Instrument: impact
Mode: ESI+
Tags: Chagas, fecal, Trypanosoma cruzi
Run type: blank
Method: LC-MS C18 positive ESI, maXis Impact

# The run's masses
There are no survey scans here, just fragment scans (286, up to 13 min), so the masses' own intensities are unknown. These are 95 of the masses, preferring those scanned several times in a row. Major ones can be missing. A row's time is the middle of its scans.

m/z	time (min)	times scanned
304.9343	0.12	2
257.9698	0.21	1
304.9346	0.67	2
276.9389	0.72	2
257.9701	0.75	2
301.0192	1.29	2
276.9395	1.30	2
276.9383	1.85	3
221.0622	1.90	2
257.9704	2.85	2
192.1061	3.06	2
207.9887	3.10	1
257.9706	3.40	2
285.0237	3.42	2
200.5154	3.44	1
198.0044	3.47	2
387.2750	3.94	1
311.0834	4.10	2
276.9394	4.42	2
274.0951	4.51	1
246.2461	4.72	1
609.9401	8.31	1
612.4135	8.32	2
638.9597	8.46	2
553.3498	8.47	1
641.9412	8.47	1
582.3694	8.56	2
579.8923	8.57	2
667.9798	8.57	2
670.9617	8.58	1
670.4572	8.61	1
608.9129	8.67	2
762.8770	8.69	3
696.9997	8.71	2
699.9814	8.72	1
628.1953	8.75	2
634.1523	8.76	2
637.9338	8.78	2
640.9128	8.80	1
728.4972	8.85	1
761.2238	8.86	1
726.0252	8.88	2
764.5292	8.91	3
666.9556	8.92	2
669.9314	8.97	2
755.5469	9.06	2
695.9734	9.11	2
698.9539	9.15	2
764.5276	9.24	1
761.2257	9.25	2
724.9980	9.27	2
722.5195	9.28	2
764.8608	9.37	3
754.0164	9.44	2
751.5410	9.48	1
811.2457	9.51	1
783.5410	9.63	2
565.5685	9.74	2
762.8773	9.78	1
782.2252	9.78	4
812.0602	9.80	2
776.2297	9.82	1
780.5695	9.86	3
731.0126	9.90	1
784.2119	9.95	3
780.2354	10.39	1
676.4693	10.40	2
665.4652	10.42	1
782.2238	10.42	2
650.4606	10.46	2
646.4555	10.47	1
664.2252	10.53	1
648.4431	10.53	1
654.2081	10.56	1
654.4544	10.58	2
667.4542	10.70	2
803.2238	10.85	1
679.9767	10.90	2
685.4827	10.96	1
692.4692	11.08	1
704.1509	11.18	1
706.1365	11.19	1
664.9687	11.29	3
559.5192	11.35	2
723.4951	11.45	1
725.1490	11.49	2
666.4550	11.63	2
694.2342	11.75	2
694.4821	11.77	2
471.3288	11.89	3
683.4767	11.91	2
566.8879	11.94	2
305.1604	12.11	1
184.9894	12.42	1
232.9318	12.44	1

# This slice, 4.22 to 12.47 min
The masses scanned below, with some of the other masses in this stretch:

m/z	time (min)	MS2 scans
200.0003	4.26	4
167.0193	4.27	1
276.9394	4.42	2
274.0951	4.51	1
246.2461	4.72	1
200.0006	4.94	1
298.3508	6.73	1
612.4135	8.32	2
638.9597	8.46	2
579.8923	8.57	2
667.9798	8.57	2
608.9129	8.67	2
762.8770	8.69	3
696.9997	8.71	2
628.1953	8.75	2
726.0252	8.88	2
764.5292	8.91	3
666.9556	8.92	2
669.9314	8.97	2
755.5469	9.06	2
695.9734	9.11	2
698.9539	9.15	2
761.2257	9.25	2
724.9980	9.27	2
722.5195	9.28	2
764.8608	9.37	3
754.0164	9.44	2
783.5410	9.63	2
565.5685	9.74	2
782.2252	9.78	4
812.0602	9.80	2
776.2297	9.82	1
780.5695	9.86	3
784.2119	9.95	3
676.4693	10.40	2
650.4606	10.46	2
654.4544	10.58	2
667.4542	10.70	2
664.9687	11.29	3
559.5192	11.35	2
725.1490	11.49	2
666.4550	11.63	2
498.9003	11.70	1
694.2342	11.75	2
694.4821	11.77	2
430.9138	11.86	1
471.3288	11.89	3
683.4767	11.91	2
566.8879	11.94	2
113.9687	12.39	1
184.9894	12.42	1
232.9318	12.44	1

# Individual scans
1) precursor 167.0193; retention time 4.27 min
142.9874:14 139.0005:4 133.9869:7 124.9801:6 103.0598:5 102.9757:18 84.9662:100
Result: Likely inorganic or metal-containing ion.

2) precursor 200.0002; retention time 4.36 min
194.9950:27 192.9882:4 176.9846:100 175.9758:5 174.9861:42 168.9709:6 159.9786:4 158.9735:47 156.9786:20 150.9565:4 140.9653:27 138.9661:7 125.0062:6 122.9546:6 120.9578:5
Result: Likely inorganic or metal-containing ion.

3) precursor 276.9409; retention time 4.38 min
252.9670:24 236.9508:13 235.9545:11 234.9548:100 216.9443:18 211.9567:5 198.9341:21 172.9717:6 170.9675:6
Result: Likely inorganic or metal-containing ion.

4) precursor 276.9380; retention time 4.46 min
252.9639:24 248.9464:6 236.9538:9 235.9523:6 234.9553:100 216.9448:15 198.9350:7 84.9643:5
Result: Likely inorganic or metal-containing ion.

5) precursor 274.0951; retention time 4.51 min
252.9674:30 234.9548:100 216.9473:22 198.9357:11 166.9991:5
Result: Likely inorganic or metal-containing ion.

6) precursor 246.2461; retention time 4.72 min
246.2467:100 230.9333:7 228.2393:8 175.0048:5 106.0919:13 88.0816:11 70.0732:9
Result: Ion formula probably C14H32NO2+. This scan alone may not settle the call.

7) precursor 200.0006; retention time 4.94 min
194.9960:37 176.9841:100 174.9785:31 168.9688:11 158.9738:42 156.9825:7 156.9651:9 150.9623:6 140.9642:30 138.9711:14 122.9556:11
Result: Likely inorganic or metal-containing ion.

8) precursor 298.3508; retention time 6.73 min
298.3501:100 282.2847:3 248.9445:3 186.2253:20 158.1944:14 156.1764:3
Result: Ion formula probably C20H44N+. This scan alone may not settle the call.

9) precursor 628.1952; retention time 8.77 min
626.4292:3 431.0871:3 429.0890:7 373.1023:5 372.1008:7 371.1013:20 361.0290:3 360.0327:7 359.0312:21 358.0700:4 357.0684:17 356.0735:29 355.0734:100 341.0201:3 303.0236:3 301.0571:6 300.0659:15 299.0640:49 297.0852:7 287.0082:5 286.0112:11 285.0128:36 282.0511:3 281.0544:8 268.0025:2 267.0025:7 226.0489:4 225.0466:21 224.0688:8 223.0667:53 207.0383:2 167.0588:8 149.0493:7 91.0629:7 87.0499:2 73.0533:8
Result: Likely siloxane background ion.

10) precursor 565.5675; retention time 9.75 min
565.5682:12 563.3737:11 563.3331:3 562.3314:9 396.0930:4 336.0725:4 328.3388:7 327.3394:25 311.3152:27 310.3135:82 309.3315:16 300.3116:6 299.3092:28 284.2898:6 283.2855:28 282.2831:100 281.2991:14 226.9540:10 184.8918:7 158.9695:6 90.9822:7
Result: Tentative formulas, best first: C36H73N2O2+, score 0.31.

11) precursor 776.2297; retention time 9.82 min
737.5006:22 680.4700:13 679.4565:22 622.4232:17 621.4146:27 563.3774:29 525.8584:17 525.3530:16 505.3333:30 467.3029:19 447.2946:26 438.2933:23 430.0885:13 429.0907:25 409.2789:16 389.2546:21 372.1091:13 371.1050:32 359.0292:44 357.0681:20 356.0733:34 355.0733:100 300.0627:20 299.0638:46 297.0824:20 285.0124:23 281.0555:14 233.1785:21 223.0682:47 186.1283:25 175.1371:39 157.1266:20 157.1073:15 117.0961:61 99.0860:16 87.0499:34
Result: Fragments: 429.0907 C14H21O15+, 299.0638 C9H15O11+, 186.1283 C13H16N+. Ion formula probably C32H42NO21+.

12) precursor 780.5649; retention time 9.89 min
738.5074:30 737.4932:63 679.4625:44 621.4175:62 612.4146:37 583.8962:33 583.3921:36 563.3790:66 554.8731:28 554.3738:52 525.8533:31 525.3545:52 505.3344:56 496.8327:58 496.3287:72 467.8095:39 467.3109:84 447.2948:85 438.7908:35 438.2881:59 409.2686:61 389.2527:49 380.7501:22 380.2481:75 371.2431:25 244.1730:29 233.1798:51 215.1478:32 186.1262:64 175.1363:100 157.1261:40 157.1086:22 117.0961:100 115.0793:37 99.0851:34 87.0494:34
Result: Ion formula probably C44H79NO8P+. This scan alone may not settle the call.

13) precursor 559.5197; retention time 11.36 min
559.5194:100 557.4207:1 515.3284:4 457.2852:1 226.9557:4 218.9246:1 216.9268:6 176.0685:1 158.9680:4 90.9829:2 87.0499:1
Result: Likely inorganic or metal-containing ion.

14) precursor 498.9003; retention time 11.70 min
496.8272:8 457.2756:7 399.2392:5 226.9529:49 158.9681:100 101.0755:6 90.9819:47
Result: Likely salt cluster ion.

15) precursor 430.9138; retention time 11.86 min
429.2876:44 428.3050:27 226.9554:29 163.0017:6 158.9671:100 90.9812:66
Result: Likely salt cluster ion.

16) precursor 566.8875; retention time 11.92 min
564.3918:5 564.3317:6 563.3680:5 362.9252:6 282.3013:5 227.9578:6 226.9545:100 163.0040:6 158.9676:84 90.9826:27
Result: Likely salt cluster ion.

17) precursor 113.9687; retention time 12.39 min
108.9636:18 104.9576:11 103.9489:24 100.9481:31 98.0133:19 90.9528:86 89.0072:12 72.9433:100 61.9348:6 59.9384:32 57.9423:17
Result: Likely inorganic or metal-containing ion.

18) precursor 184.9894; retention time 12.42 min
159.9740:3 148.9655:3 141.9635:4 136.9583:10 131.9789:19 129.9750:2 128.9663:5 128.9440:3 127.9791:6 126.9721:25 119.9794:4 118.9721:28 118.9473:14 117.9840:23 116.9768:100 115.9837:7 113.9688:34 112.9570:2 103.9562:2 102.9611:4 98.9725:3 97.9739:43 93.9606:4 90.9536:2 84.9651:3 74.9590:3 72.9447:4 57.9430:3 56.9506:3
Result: Likely inorganic or metal-containing ion.

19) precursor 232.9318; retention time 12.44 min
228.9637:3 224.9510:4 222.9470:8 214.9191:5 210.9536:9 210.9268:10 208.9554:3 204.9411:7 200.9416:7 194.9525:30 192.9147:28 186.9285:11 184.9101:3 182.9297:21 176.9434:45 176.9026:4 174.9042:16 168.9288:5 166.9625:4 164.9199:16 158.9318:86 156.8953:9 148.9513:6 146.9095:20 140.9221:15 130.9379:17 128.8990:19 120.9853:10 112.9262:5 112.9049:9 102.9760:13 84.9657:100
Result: Likely inorganic or metal-containing ion.

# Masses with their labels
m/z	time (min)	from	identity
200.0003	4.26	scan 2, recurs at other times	probably an inorganic or metal-containing ion (perhaps background, or a peak's tail)
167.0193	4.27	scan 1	probably an inorganic or metal-containing ion
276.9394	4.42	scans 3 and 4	probably an inorganic or metal-containing ion
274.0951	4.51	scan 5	probably an inorganic or metal-containing ion
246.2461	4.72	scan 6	tentatively C14H32NO2+
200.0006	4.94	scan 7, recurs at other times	probably an inorganic or metal-containing ion (perhaps background, or a peak's tail)
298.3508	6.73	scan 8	tentatively C20H44N+
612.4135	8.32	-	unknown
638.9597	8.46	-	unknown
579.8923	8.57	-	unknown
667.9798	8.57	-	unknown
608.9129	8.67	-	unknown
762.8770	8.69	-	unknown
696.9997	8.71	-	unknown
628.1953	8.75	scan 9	probably a siloxane background ion
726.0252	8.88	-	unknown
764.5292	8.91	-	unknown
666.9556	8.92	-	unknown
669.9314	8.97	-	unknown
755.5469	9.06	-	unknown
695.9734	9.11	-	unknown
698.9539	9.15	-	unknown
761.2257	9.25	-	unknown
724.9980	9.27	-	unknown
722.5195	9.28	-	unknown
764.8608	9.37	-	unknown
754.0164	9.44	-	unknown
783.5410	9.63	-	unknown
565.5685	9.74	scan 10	unknown
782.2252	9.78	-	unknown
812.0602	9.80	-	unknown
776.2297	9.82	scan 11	tentatively C32H42NO21+
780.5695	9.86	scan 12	tentatively C44H79NO8P+
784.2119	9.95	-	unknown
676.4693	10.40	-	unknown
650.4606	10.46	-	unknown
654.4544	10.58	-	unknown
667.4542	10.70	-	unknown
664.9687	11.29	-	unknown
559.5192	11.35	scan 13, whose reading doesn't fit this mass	unknown
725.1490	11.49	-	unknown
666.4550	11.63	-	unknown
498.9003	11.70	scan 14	probably a salt cluster ion
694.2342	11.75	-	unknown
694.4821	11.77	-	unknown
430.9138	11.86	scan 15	probably a salt cluster ion
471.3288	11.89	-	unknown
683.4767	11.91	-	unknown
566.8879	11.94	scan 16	probably a salt cluster ion
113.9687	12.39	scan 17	probably an inorganic or metal-containing ion
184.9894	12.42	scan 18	probably an inorganic or metal-containing ion
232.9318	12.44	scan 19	probably an inorganic or metal-containing ion